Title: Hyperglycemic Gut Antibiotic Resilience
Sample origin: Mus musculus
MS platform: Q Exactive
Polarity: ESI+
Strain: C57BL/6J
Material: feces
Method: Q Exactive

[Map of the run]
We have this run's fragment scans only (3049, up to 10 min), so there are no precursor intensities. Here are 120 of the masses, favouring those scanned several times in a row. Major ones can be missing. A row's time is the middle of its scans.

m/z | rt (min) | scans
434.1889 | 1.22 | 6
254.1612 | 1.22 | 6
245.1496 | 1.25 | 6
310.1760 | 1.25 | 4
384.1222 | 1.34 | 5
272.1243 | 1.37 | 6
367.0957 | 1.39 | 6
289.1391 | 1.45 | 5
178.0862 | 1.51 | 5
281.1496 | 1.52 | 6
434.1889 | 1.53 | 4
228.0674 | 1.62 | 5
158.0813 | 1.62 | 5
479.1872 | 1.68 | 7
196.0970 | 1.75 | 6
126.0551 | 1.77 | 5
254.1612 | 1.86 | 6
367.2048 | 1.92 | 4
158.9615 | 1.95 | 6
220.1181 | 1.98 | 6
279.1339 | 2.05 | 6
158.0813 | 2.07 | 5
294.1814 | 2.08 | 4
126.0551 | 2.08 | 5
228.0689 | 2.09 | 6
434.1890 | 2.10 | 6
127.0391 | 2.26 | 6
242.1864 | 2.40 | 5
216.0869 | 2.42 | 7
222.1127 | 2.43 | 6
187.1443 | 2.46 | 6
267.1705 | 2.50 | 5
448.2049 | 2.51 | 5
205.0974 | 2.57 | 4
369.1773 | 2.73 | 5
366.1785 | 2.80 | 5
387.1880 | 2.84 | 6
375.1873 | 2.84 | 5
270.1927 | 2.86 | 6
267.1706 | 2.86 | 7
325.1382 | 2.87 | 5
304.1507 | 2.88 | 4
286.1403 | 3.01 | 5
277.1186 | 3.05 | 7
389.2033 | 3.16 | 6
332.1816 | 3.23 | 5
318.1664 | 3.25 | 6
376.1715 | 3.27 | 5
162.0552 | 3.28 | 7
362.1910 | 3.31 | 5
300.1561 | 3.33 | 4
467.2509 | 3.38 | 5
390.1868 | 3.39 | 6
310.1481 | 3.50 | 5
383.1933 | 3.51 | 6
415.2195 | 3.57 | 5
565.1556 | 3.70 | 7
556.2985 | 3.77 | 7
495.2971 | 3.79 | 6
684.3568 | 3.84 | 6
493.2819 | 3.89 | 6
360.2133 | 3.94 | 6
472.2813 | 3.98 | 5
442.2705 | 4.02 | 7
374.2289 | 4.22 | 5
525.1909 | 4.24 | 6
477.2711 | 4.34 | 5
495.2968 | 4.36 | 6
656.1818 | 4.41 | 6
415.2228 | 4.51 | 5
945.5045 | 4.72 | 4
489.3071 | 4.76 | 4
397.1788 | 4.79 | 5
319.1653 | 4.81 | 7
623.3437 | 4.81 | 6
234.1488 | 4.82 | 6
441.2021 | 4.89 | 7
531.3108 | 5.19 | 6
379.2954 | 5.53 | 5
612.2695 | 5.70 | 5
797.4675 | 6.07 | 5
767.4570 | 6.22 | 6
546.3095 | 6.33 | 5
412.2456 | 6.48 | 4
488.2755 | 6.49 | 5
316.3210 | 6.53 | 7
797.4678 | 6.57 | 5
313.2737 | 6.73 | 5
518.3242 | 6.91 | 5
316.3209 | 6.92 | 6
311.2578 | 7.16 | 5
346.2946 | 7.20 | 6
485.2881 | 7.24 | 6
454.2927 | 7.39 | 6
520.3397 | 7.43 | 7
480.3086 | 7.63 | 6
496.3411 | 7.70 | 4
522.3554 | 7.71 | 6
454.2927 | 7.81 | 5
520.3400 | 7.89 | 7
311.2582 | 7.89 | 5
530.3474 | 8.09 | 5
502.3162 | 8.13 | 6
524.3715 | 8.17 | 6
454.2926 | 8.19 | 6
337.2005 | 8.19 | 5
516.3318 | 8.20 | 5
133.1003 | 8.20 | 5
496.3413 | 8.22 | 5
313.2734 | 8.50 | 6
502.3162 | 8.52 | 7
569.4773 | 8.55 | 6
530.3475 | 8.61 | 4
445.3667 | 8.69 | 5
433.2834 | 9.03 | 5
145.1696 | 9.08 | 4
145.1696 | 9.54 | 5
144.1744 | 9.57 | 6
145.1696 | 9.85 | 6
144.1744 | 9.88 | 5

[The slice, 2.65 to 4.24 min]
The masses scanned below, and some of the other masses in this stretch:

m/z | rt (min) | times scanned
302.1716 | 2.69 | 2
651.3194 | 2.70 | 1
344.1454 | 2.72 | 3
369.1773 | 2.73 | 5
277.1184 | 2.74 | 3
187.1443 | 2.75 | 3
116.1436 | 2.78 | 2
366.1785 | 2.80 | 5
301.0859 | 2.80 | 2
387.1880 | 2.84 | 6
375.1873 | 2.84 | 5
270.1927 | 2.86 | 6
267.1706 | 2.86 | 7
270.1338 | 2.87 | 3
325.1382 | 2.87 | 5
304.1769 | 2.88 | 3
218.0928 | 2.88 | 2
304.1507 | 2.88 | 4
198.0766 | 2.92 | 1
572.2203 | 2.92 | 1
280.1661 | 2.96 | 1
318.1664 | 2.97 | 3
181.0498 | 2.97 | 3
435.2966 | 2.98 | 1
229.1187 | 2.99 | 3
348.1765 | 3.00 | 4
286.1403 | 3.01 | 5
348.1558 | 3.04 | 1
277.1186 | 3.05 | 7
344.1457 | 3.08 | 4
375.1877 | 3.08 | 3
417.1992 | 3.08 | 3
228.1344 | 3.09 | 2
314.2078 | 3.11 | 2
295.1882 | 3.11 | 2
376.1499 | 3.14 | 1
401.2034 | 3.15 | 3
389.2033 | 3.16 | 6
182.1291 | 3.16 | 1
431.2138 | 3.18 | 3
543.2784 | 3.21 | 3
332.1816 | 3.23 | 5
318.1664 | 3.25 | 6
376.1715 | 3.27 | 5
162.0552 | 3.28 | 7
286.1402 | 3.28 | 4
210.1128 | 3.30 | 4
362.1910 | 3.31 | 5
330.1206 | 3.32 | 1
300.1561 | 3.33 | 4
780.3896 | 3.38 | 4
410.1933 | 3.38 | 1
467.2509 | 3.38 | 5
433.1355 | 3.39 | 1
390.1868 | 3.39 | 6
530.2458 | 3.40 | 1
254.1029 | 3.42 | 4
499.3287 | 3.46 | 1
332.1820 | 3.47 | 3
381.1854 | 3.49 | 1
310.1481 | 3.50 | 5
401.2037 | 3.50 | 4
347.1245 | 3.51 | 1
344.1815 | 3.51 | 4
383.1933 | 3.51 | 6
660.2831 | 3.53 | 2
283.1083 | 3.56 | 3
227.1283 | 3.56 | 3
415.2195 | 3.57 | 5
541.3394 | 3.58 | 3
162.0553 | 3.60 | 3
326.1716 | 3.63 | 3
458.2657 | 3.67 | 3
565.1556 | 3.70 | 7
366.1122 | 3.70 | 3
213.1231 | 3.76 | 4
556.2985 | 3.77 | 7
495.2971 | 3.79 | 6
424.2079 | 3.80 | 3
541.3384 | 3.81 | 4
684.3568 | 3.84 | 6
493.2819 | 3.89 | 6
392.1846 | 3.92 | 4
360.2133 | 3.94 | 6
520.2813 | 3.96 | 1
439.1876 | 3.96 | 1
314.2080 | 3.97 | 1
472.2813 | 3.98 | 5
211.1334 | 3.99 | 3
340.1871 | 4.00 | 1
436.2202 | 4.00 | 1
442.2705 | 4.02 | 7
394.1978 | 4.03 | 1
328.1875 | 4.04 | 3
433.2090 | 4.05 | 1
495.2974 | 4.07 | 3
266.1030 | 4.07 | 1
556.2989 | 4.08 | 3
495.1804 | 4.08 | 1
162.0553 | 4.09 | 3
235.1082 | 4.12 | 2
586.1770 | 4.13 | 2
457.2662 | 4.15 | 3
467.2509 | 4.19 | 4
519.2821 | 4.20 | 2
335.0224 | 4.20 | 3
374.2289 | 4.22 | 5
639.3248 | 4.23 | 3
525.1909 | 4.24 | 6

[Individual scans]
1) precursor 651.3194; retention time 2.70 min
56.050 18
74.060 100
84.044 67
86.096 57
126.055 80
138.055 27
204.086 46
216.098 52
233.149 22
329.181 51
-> Likely formula C26H46N6O13 ([M+H]+, ion C26H47N6O13+). Estimated probability 0.99.
Peaks: 56.050 C3H6N+ | 74.060 C3H8NO+ | 84.044 C4H6NO+ | 86.096 C5H12N+ | 126.055 C6H8NO2+ | 138.055 C7H8NO2+ | 204.086 C8H14NO5+ | 216.098 C8H14N3O4+ | 233.149 C10H21N2O4+

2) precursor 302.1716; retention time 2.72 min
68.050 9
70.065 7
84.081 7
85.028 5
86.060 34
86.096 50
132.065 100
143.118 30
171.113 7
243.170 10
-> Likely formula C13H23N3O5 ([M+H]+, ion C13H24N3O5+). Estimated probability 0.97. Class: Carboxylic acids and derivatives.
Peaks: 68.050 C4H6N+ | 70.065 C4H8N+ | 84.081 C5H10N+ | 85.028 C4H5O2+ | 86.060 C4H8NO+ | 86.096 C5H12N+ | 132.065 C5H10NO3+ | 143.118 C7H15N2O+ | 171.113 C8H15N2O2+ | 243.170 C12H23N2O3+ (CHNO2 lost)
Structure candidates for C13H23N3O5 [M+H]+, most likely first: 0.27 CC(C)CC(NC(=O)CN)C(=O)N1CC(O)CC1C(=O)O | 0.06 CCC(C)C(NC(=O)CN)C(=O)N1CC(O)CC1C(=O)O (in silico) | 0.67 none of these

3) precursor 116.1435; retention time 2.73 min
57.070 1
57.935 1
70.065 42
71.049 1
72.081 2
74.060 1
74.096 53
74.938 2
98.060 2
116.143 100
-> Likely formula C7H17N ([M+H]+, ion C7H18N+). Estimated probability 0.87. Class: Organonitrogen compounds.
Peaks: 72.081 C4H10N+ (C3H8 lost) | 74.096 C4H12N+ (C3H6 lost) | 116.143 C7H18N+ precursor

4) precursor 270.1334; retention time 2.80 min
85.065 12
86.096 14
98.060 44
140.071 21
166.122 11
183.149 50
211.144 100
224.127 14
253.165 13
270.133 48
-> The ion is C13H20NO5+. This scan alone may not settle the call.

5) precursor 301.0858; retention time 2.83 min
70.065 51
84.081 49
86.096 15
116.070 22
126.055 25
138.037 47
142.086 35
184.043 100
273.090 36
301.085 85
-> Neutral losses: CO to 273.090. Ranked ion formulas (unconfirmed): C12H17N2O5S+ 0.63. The first would be C12H16N2O5S as [M+H]+. Under C12H17N2O5S+: assigned ions: 273.090 C11H17N2O4S+, 184.043 C8H10NO2S+, 142.086 C7H12NO2+, 138.037 C7H8NS+, 126.055 C6H8NO2+, 116.070 C5H10NO2+, 86.096 C5H12N+, 84.081 C5H10N+, 70.065 C4H8N+.

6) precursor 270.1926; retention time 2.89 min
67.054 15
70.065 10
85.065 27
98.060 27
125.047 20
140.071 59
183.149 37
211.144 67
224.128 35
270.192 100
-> [M+H]+ of C12H23N5O2; a weak lead is cyclo(L-Leu-Arg), CC(C)CC1NC(=O)C(CCCNC(=N)N)NC1=O or something close to it. Estimated probability 0.52. Class: Carboxylic acids and derivatives.
Peaks: 67.054 C5H7+ | 70.065 C4H8N+ | 85.065 C5H9O+ | 98.060 C5H8NO+ | 125.047 C6H7NO2+• | 140.071 C7H10NO2+ | 183.149 C10H19N2O+ (C2H5N3O lost) | 211.144 C11H19N2O2+ (CH5N3 lost) | 270.192 C12H24N5O2+ precursor
Structure candidates for C12H23N5O2 [M+H]+, most likely first: 0.41 cyclo(L-Leu-Arg), CC(C)CC1NC(=O)C(CCCNC(=N)N)NC1=O | 0.05 CCC(C)C1NC(=O)C(CCCNC(=N)N)NC1=O (in silico) | 0.54 none of these

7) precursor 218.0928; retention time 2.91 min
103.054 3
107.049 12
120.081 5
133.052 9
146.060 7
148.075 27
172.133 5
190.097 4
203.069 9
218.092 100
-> Tentatively CN1C(=N)NC(=O)C1=Cc1ccc(O)cc1 (C11H11N3O2, [M+H]+). Estimated probability 0.64. Class: Carboxylic acids and derivatives.
Peaks: 103.054 C8H7+ | 107.049 C7H7O+ | 120.081 C8H10N+ (C3H2N2O2 lost) | 133.052 C8H7NO+• | 146.060 C9H8NO+ (C2H4N2O lost) | 148.075 C9H10NO+ (C2H2N2O lost) | 190.097 C10H12N3O+ (CO lost) | 203.069 C10H9N3O2+• | 218.092 C11H12N3O2+ precursor
Structure candidates for C11H11N3O2 [M+H]+, most likely first: 0.64 CN1C(=N)NC(=O)C1=Cc1ccc(O)cc1 | 0.36 none of these

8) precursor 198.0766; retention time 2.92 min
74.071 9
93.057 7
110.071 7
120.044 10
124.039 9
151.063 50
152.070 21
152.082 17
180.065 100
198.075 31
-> Likely formula C9H11NO4 ([M+H]+, ion C9H12NO4+). Estimated probability 0.78.
Peaks: 120.044 C7H6NO+ (C2H6O3 lost) | 124.039 C6H6NO2+ (C3H6O2 lost) | 151.063 C8H9NO2+• | 152.070 C8H10NO2+ (CH2O2 lost) | 180.065 C9H10NO3+ (H2O lost) | 198.075 C9H12NO4+ precursor

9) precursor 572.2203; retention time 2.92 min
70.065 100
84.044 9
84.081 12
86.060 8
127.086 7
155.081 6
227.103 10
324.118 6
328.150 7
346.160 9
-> Likely formula C23H33N5O12 ([M+H]+, ion C23H34N5O12+). Estimated probability 0.93. Class: Polypeptides.
Peaks: 70.065 C4H8N+ | 84.044 C4H6NO+ | 84.081 C5H10N+ | 86.060 C4H8NO+ | 127.086 C6H11N2O+ | 155.081 C7H11N2O2+ | 227.103 C10H15N2O4+ | 324.118 C14H18N3O6+ | 328.150 C14H22N3O6+ | 346.160 C14H24N3O7+
Structure candidates for C23H33N5O12 [M+H]+, most likely first: 0.20 CC(O)C(NC(=O)C(CCC(=O)O)NC(=O)C1CCCN1C(=O)C(CC(=O)O)NC(=O)C1CCC(=O)N1)C(=O)O (in silico) | 0.80 none of these

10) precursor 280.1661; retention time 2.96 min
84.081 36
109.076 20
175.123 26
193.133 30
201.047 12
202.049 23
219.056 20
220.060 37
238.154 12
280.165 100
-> Low-mass fragments fit 109.076 C6H9N2+, 84.081 C5H10N+.

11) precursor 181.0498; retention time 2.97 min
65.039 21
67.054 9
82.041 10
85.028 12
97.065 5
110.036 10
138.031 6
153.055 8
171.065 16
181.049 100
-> Likely Syringic acid, COc1cc(C(=O)O)cc(OC)c1O (C9H10O5, [M+H-H2O]+). Estimated probability 0.72. Class: Benzene and substituted derivatives.
Peaks: 65.039 C5H5+ | 67.054 C5H7+ | 85.028 C4H5O2+ (C5H4O2 lost) | 97.065 C6H9O+ (C3O3 lost) | 110.036 C6H6O2+• | 138.031 C7H6O3+• | 153.055 C8H9O3+ (CO lost) | 181.049 C9H9O4+ precursor
Structure candidates for C9H10O5 [M+H-H2O]+, most likely first: 0.72 Syringic acid, COc1cc(C(=O)O)cc(OC)c1O | 0.05 3-Hydroxy-4,5-dimethoxybenzoic acid, COc1cc(C(=O)O)cc(O)c1OC | 0.23 none of these

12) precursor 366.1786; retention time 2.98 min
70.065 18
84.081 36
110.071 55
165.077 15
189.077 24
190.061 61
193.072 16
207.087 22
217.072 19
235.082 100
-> Low-mass fragments fit 110.071 C5H8N3+, 84.081 C5H10N+, 70.065 C4H8N+. Ranked ion formulas (unconfirmed): C16H24N5O5+ 0.09.

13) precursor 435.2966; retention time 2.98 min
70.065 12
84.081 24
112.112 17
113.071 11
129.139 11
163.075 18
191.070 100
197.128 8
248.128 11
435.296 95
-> Ranked ion formulas (unconfirmed): C23H39N4O4+ 0.53. The first would be C23H38N4O4 as [M+H]+. Under C23H39N4O4+: peaks explained: 248.128 C14H18NO3+, 197.128 C10H17N2O2+, 191.070 C11H11O3+, 163.075 C10H11O2+, 129.139 C7H17N2+, 113.071 C5H9N2O+, 112.112 C7H14N+, 84.081 C5H10N+, 70.065 C4H8N+.

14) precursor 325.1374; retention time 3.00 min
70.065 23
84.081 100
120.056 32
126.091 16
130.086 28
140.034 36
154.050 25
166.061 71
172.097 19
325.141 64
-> Low-mass fragments fit 172.097 C8H14NO3+, 154.050 C7H8NO3+, 140.034 C6H6NO3+, 130.086 C6H12NO2+, 126.091 C7H12NO+, 120.056 C6H6N3+, 84.081 C5H10N+, 70.065 C4H8N+.

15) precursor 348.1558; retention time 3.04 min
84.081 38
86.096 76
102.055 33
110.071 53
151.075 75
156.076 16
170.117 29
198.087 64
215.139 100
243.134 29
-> Likely formula C17H21N3O5 ([M+H]+, ion C17H22N3O5+). Estimated probability 0.75.
Peaks: 84.081 C5H10N+ | 86.096 C5H12N+ | 102.055 C4H8NO2+ | 110.071 C5H8N3+ | 151.075 C9H11O2+ | 156.076 C6H10N3O2+ | 170.117 C9H16NO2+ | 198.087 C8H12N3O3+ | 243.134 C11H19N2O4+

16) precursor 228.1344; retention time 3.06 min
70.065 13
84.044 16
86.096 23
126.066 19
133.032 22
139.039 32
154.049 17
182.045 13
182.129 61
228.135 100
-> Likely formula C10H17N3O3 ([M+H]+, ion C10H18N3O3+). Estimated probability 0.77. Class: Carboxylic acids and derivatives.
Peaks: 70.065 C4H8N+ | 84.044 C4H6NO+ | 86.096 C5H12N+ | 126.066 C5H8N3O+ | 139.039 C7H7O3+ (C3H11N3 lost) | 154.049 C7H8NO3+ (C3H10N2 lost) | 182.129 C9H16N3O+ (CH2O2 lost) | 228.135 C10H18N3O3+ precursor

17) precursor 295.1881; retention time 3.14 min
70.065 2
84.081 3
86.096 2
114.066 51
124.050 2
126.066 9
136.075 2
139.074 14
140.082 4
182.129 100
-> Low-mass fragments fit 126.066 C5H8N3O+, 114.066 C4H8N3O+. Ranked ion formulas (unconfirmed): C13H23N6O2+ 0.19.

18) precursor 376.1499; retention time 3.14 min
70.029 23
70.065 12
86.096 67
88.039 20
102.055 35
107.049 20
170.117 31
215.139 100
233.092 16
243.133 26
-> Ranked ion formulas (unconfirmed): C18H22N3O6+ 0.72. The first would be C18H21N3O6 as [M+H]+. Under C18H22N3O6+: fragment formulas: 233.092 C12H13N2O3+, 170.117 C9H16NO2+, 107.049 C7H7O+, 102.055 C4H8NO2+, 88.039 C3H6NO2+, 86.096 C5H12N+, 70.065 C4H8N+, 70.029 C3H4NO+.

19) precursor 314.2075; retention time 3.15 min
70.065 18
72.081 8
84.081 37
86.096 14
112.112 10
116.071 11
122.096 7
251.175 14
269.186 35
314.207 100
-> Best ion formula, uncertain: C15H28N3O4+. This spectrum alone may not be enough to confirm it. Estimated probability 0.79.
Peaks: 70.065 C4H8N+ | 72.081 C4H10N+ | 84.081 C5H10N+ | 86.096 C5H12N+ | 112.112 C7H14N+ | 116.071 C5H10NO2+ | 122.096 C8H12N+ | 251.175 C14H23N2O2+ (CH5NO2 lost) | 269.186 C14H25N2O3+ (CH3NO lost) | 314.207 C15H28N3O4+ precursor
Structure candidates for C15H27N3O4 [M+H]+, most likely first: 0.32 Val-Val-Pro, CC(C)C(N)C(=O)NC(C(=O)N1CCCC1C(=O)O)C(C)C | 0.68 none of these

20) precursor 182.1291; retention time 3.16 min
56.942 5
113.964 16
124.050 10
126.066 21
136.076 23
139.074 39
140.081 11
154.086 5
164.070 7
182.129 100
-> Likely formula C9H15N3O ([M+H]+, ion C9H16N3O+). Estimated probability 0.86.
Peaks: 124.050 C5H6N3O+ (C4H10 lost) | 126.066 C5H8N3O+ (C4H8 lost) | 136.076 C8H10NO+ (CH6N2 lost) | 139.074 C6H9N3O+• | 140.081 C6H10N3O+ (C3H6 lost) | 182.129 C9H16N3O+ precursor

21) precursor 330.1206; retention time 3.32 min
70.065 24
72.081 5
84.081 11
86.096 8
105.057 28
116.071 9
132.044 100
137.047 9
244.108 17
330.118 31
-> Likely formula C15H15N5O4 ([M+H]+, ion C15H16N5O4+). Estimated probability 0.76.
Peaks: 70.065 C4H8N+ | 72.081 C4H10N+ | 84.081 C5H10N+ | 105.057 C7H7N+• | 116.071 C5H10NO2+ | 132.044 C8H6NO+ | 244.108 C13H14N3O2+ (C2H2N2O2 lost) | 330.118 C15H16N5O4+ precursor

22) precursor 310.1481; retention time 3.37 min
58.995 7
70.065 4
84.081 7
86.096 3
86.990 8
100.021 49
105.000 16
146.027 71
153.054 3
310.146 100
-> Ranked ion formulas (unconfirmed): C16H24NO3S+ 0.74. The first would be C16H23NO3S as [M+H]+. Under C16H24NO3S+: fragment formulas: 146.027 C5H8NO2S+, 105.000 C3H5O2S+, 100.021 C4H6NS+, 86.990 C3H3OS+, 84.081 C5H10N+, 70.065 C4H8N+, 58.995 C2H3S+.

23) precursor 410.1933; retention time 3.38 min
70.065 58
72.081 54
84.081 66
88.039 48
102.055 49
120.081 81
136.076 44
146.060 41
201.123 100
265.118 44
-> [M+H]+ of C19H27N3O7; a weak lead is Glu-Val-Tyr, CC(C)C(NC(=O)C(N)CCC(=O)O)C(=O)NC(Cc1ccc(O)cc1)C(=O)O or something close to it. Estimated probability 0.50.
Peaks: 70.065 C4H8N+ | 72.081 C4H10N+ | 84.081 C5H10N+ | 88.039 C3H6NO2+ | 102.055 C4H8NO2+ | 120.081 C8H10N+ | 136.076 C8H10NO+ | 146.060 C9H8NO+ | 201.123 C9H17N2O3+ | 265.118 C13H17N2O4+

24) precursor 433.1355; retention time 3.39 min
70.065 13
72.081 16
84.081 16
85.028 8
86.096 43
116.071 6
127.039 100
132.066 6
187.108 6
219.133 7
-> Ranked ion formulas (unconfirmed): C19H21N4O8+ 0.50. The first would be C19H20N4O8 as [M+H]+. Under C19H21N4O8+: assigned ions: 187.108 C8H15N2O3+, 132.066 C5H10NO3+, 127.039 C6H7O3+, 116.071 C5H10NO2+, 86.096 C5H12N+, 85.028 C4H5O2+, 84.081 C5H10N+, 72.081 C4H10N+, 70.065 C4H8N+.

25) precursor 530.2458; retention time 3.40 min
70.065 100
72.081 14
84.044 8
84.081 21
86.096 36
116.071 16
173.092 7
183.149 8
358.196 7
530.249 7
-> Likely formula C22H35N5O10 ([M+H]+, ion C22H36N5O10+). Estimated probability 0.78.
Peaks: 70.065 C4H8N+ | 72.081 C4H10N+ | 84.044 C4H6NO+ | 84.081 C5H10N+ | 86.096 C5H12N+ | 116.071 C5H10NO2+ | 173.092 C7H13N2O3+ | 183.149 C10H19N2O+ | 358.196 C16H28N3O6+ | 530.249 C22H36N5O10+ precursor

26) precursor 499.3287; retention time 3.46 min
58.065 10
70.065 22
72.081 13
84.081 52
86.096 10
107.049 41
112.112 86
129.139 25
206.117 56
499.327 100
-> [M+H]+ of C28H42N4O4; a weak lead is O=C(CCc1ccccc1O)NCCCNCCCCNCCCNC(=O)CCc1ccccc1O or something close to it. Estimated probability 0.51. Class: Phenols.
Peaks: 58.065 C3H8N+ | 70.065 C4H8N+ | 72.081 C4H10N+ | 84.081 C5H10N+ | 86.096 C5H12N+ | 107.049 C7H7O+ | 112.112 C7H14N+ | 129.139 C7H17N2+ | 206.117 C12H16NO2+ | 499.327 C28H43N4O4+ precursor
Structure candidates for C28H42N4O4 [M+H]+, most likely first: 0.17 O=C(CCc1ccccc1O)NCCCNCCCCNCCCNC(=O)CCc1ccccc1O | 0.07 NCCCNCCCCN(CCCNC(=O)CCc1ccc(O)cc1)C(=O)CCc1ccc(O)cc1 (in silico) | 0.04 O=C(CCc1ccc(O)cc1)NCCCNCCCCNCCCNC(=O)CCc1ccc(O)cc1 | 0.72 none of these

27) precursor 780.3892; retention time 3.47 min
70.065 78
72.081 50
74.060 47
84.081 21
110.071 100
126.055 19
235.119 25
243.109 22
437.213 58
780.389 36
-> Best ion formula, uncertain: C34H54N9O12+. Estimated probability 0.59.
Peaks: 70.065 C4H8N+ | 72.081 C4H10N+ | 74.060 C3H8NO+ | 84.081 C5H10N+ | 110.071 C5H8N3+ | 126.055 C6H8NO2+ | 235.119 C11H15N4O2+ | 780.389 C34H54N9O12+ precursor
Structure candidates for C34H53N9O12 [M+H]+, most likely first: 0.14 CC(=O)NC(C(=O)NC(C(=O)NC(C(=O)N1CCCC1C(=O)N1CCCC1C(=O)NC(Cc1cnc[nH]1)C(=O)NC(CO)C(=O)O)C(C)C)C(C)O)C(C)O (in silico) | 0.86 none of these

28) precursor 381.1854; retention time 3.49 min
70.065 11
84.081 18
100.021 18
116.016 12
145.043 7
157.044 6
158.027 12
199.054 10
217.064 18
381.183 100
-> Low-mass fragments fit 84.081 C5H10N+, 70.065 C4H8N+. Ranked ion formulas (unconfirmed): C19H29N2O4S+ 0.12.

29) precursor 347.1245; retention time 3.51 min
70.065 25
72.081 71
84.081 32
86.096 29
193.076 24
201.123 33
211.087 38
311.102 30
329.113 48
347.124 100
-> Likely formula C17H18N2O6 ([M+H]+, ion C17H19N2O6+). Estimated probability 0.75.
Peaks: 70.065 C4H8N+ | 72.081 C4H10N+ | 84.081 C5H10N+ | 86.096 C5H12N+ | 193.076 C13H9N2+ | 211.087 C13H11N2O+ | 311.102 C17H15N2O4+ (2 H2O lost) | 329.113 C17H17N2O5+ (H2O lost) | 347.124 C17H19N2O6+ precursor

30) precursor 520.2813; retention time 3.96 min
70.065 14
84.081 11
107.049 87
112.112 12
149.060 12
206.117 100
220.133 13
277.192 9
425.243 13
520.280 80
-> Low-mass fragments fit 112.112 C7H14N+, 107.049 C7H7O+, 84.081 C5H10N+, 70.065 C4H8N+.

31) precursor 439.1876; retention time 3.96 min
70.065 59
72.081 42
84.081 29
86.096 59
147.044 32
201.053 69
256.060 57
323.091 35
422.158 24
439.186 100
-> Likely formula C24H26N2O6 ([M+H]+, ion C24H27N2O6+). This scan alone may not settle the call. Estimated probability 0.77.
Peaks: 70.065 C4H8N+ | 72.081 C4H10N+ | 84.081 C5H10N+ | 86.096 C5H12N+ | 147.044 C9H7O2+ | 256.060 C14H10NO4+ | 323.091 C19H15O5+ | 422.158 C24H24NO6+ (NH3 lost) | 439.186 C24H27N2O6+ precursor

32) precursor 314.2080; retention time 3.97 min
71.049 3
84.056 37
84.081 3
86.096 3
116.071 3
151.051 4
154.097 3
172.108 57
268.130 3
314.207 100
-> Likely formula C15H27N3O4 ([M+H]+, ion C15H28N3O4+). Estimated probability 0.72.
Peaks: 71.049 C4H7O+ | 84.056 C3H6N3+ | 84.081 C5H10N+ | 86.096 C5H12N+ | 116.071 C5H10NO2+ | 151.051 C7H7N2O2+ | 154.097 C7H12N3O+ | 172.108 C7H14N3O2+ | 314.207 C15H28N3O4+ precursor
Structure candidates for C15H27N3O4 [M+H]+, most likely first: 0.45 CC(C)=CCCC(C(=O)O)C1CN(CC(O)CCO)C(=N)N1 | 0.03 CC(C)CC1CC(C(=O)O)C2CN(CC(O)CCO)C(=N)N12 (in silico) | 0.52 none of these

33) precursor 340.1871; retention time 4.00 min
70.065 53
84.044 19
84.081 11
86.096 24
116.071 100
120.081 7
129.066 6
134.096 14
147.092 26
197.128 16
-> [M+H]+ of C16H25N3O5; a weak lead is CCC(C)C(NC(=O)C1CCC(=O)N1)C(=O)N1CCCC1C(=O)O or something close to it. Estimated probability 0.56.
Peaks: 70.065 C4H8N+ | 84.044 C4H6NO+ | 84.081 C5H10N+ | 86.096 C5H12N+ | 116.071 C5H10NO2+ | 120.081 C8H10N+ | 129.066 C5H9N2O2+ | 134.096 C9H12N+ | 147.092 C9H11N2+ | 197.128 C10H17N2O2+

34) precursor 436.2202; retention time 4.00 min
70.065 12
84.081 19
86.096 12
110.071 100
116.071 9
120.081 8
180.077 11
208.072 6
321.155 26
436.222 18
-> Low-mass fragments fit 120.081 C8H10N+, 116.071 C5H10NO2+, 110.071 C5H8N3+, 86.096 C5H12N+, 84.081 C5H10N+, 70.065 C4H8N+.

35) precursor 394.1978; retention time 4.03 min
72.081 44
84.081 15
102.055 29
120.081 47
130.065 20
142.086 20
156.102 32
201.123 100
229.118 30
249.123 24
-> Likely Glu-Val-Phe, CC(C)C(NC(=O)C(N)CCC(=O)O)C(=O)NC(Cc1ccccc1)C(=O)O or a close isomer (C19H27N3O6, [M+H]+). Estimated probability 0.78.
Peaks: 72.081 C4H10N+ | 84.081 C5H10N+ | 102.055 C4H8NO2+ | 120.081 C8H10N+ | 130.065 C9H8N+ | 142.086 C7H12NO2+ | 156.102 C8H14NO2+ | 201.123 C9H17N2O3+ | 229.118 C10H17N2O4+ | 249.123 C13H17N2O3+

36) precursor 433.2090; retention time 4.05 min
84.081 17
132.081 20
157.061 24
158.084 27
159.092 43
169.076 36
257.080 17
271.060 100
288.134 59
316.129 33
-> Likely formula C21H28N4O6 ([M+H]+, ion C21H29N4O6+). Estimated probability 0.86.
Peaks: 84.081 C5H10N+ | 132.081 C9H10N+ | 157.061 C6H9N2O3+ | 158.084 C10H10N2+• | 159.092 C10H11N2+ | 169.076 C11H9N2+ | 257.080 C15H13O4+ | 271.060 C15H11O5+ | 288.134 C15H18N3O3+ | 316.129 C16H18N3O4+
Structure candidates for C21H28N4O6 [M+H]+, most likely first: 0.15 COC(=O)CC(N)C(=O)NC(Cc1c[nH]c2ccccc12)C(=O)NC(C(=O)O)C(C)C (in silico) | 0.85 none of these

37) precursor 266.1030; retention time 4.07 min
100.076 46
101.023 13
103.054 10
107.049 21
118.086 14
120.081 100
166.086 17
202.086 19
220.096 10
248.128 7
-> Tentatively N-succinyl-phenylalanine, O=C(O)CCC(=O)NC(Cc1ccccc1)C(=O)O (C13H15NO5, [M+H]+). Estimated probability 0.68. Class: Carboxylic acids and derivatives.
Peaks: 100.076 C5H10NO+ | 101.023 C4H5O3+ | 103.054 C8H7+ | 107.049 C7H7O+ | 118.086 C5H12NO2+ | 120.081 C8H10N+ | 166.086 C9H12NO2+ | 202.086 C12H12NO2+ (CH2O2 + H2O lost) | 220.096 C12H14NO3+ (CH2O2 lost)
Structure candidates for C13H15NO5 [M+H]+, most likely first: 0.68 N-succinyl-phenylalanine, O=C(O)CCC(=O)NC(Cc1ccccc1)C(=O)O | 0.32 none of these

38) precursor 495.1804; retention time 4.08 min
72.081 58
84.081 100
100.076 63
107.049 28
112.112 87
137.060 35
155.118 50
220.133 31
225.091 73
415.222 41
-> Neutral losses: SO3 to 415.222. Low-mass fragments fit 155.118 C8H15N2O+, 112.112 C7H14N+, 107.049 C7H7O+, 100.076 C5H10NO+, 84.081 C5H10N+, 72.081 C4H10N+. Ranked ion formulas (unconfirmed): C19H31N2O13+ 0.11.

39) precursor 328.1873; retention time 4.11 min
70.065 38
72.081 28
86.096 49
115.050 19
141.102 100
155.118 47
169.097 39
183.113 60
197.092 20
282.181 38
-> Best ion formula, uncertain: C15H26N3O5+. This scan alone may not settle the call. Estimated probability 0.74.
Peaks: 70.065 C4H8N+ | 72.081 C4H10N+ | 86.096 C5H12N+ | 115.050 C4H7N2O2+ | 141.102 C7H13N2O+ | 155.118 C8H15N2O+ | 169.097 C8H13N2O2+ | 183.113 C9H15N2O2+ | 197.092 C9H13N2O3+ | 282.181 C14H24N3O3+ (CH2O2 lost)

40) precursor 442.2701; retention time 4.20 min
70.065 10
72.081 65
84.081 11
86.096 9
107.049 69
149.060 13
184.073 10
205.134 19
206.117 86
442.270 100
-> Likely formula C25H35N3O4 ([M+H]+, ion C25H36N3O4+). Estimated probability 0.96.
Peaks: 70.065 C4H8N+ | 72.081 C4H10N+ | 84.081 C5H10N+ | 86.096 C5H12N+ | 107.049 C7H7O+ | 149.060 C9H9O2+ | 205.134 C12H17N2O+ | 206.117 C12H16NO2+ | 442.270 C25H36N3O4+ precursor
Structure candidates for C25H35N3O4 [M+H]+, most likely first: 0.17 NCCCCN(CCCNC(=O)CCc1ccc(O)cc1)C(=O)CCc1ccc(O)cc1 (in silico) | 0.03 O=C(CCc1ccc(O)cc1)NCCCCNCCCNC(=O)CCc1ccc(O)cc1 (in silico) | 0.80 none of these

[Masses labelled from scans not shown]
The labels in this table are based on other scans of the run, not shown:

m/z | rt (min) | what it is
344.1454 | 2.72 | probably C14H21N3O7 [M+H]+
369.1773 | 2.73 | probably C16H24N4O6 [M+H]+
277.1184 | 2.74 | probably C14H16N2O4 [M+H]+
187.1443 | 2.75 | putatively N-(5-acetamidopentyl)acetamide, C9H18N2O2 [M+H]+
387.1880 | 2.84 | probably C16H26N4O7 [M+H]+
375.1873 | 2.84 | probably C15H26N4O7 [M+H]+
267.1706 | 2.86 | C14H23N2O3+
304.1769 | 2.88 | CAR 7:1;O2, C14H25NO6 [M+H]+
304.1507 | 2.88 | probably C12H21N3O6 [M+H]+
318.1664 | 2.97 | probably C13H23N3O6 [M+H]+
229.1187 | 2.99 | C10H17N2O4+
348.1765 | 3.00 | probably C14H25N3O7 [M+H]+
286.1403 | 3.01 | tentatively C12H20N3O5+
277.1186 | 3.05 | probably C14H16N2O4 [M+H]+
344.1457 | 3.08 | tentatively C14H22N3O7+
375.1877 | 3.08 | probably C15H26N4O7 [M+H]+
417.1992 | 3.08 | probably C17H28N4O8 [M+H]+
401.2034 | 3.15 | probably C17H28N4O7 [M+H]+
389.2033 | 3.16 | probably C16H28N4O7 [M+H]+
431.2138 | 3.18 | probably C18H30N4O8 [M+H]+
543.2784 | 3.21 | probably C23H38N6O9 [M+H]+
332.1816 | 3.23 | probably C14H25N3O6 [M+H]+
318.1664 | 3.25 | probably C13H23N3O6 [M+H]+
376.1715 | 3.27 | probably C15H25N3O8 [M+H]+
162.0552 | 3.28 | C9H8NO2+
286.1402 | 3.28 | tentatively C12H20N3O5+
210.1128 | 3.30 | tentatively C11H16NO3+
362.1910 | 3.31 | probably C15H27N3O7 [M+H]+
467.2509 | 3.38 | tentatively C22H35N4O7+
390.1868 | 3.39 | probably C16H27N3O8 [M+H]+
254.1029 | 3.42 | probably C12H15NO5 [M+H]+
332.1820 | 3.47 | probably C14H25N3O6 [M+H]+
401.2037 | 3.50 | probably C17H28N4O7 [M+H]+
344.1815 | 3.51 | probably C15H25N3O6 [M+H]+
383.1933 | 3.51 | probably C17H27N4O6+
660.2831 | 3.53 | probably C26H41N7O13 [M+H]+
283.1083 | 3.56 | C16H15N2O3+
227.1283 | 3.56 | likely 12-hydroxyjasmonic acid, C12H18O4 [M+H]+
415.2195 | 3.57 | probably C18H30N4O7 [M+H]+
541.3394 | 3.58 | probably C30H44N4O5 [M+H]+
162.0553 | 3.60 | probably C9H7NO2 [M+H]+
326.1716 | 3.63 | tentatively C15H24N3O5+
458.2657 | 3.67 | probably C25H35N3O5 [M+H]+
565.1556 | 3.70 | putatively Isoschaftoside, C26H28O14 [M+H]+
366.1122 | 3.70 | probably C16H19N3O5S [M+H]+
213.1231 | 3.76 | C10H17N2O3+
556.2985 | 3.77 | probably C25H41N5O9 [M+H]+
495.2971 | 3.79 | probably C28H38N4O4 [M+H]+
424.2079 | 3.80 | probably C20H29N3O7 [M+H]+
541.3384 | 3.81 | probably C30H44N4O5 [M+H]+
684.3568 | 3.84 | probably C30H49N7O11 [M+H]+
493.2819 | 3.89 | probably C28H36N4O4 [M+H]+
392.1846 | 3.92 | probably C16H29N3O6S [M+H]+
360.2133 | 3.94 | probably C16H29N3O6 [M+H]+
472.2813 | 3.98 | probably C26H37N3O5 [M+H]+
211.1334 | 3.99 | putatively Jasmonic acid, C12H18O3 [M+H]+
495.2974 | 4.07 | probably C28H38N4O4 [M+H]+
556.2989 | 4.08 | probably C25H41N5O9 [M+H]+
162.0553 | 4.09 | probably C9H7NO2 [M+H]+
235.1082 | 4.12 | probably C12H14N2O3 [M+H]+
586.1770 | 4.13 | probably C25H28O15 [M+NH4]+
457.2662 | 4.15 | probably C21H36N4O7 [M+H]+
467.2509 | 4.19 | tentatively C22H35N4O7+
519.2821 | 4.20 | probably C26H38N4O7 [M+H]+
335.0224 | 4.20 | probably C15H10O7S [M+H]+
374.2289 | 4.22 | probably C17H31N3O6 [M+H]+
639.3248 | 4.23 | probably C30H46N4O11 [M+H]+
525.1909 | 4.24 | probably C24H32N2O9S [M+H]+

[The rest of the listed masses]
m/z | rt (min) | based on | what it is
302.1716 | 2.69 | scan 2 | probably C13H23N3O5 [M+H]+
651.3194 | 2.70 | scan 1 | probably C26H46N6O13 [M+H]+
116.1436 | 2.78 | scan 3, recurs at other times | probably C7H17N [M+H]+ (perhaps background, or a peak's tail)
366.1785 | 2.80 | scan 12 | not assigned
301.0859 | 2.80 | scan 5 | not assigned
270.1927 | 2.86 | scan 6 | tentatively cyclo(L-Leu-Arg) or an isomer, C12H23N5O2 [M+H]+
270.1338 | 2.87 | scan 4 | probably C13H20NO5+
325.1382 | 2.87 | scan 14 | not assigned
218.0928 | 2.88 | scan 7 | tentatively CN1C(=N)NC(=O)C1=Cc1ccc(O)cc1, C11H11N3O2 [M+H]+
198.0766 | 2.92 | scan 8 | probably C9H11NO4 [M+H]+
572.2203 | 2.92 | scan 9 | probably C23H33N5O12 [M+H]+
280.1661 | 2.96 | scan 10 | not assigned
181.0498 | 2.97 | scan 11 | likely Syringic acid, C9H10O5 [M+H-H2O]+
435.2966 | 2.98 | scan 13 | not assigned
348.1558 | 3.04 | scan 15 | probably C17H21N3O5 [M+H]+
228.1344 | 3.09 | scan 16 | probably C10H17N3O3 [M+H]+
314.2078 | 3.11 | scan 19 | tentatively C15H28N3O4+
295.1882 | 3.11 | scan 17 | not assigned
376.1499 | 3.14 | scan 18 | not assigned
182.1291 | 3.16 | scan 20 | probably C9H15N3O [M+H]+
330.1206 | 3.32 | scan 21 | probably C15H15N5O4 [M+H]+
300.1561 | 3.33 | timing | probably [M+H-H2O]+ of the molecule that gives 318.1664 (C13H23N3O6)
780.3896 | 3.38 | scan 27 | tentatively C34H54N9O12+
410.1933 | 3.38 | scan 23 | tentatively Glu-Val-Tyr or an isomer, C19H27N3O7 [M+H]+
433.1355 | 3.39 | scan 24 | not assigned
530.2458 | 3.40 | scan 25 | probably C22H35N5O10 [M+H]+
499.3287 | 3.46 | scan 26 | tentatively O=C(CCc1ccccc1O)NCCCNCCCCNCCCNC(=O)CCc1ccccc1O or an isomer, C28H42N4O4 [M+H]+
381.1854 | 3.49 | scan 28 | not assigned
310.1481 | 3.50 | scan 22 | not assigned
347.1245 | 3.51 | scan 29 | probably C17H18N2O6 [M+H]+
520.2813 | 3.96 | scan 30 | not assigned
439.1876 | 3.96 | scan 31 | probably C24H26N2O6 [M+H]+
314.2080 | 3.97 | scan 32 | probably C15H27N3O4 [M+H]+
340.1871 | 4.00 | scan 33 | tentatively CCC(C)C(NC(=O)C1CCC(=O)N1)C(=O)N1CCCC1C(=O)O or an isomer, C16H25N3O5 [M+H]+
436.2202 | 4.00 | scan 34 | not assigned
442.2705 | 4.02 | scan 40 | probably C25H35N3O4 [M+H]+
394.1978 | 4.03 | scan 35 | likely Glu-Val-Phe or an isomer, C19H27N3O6 [M+H]+
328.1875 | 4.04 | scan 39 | tentatively C15H26N3O5+
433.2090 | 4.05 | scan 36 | probably C21H28N4O6 [M+H]+
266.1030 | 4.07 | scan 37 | tentatively N-succinyl-phenylalanine, C13H15NO5 [M+H]+
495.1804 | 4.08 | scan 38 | not assigned

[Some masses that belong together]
- At 3.25 min, 2 masses probably come from one molecule, C13H23N3O6: 318.1664 [M+H]+ and 300.1561 [M+H-H2O]+.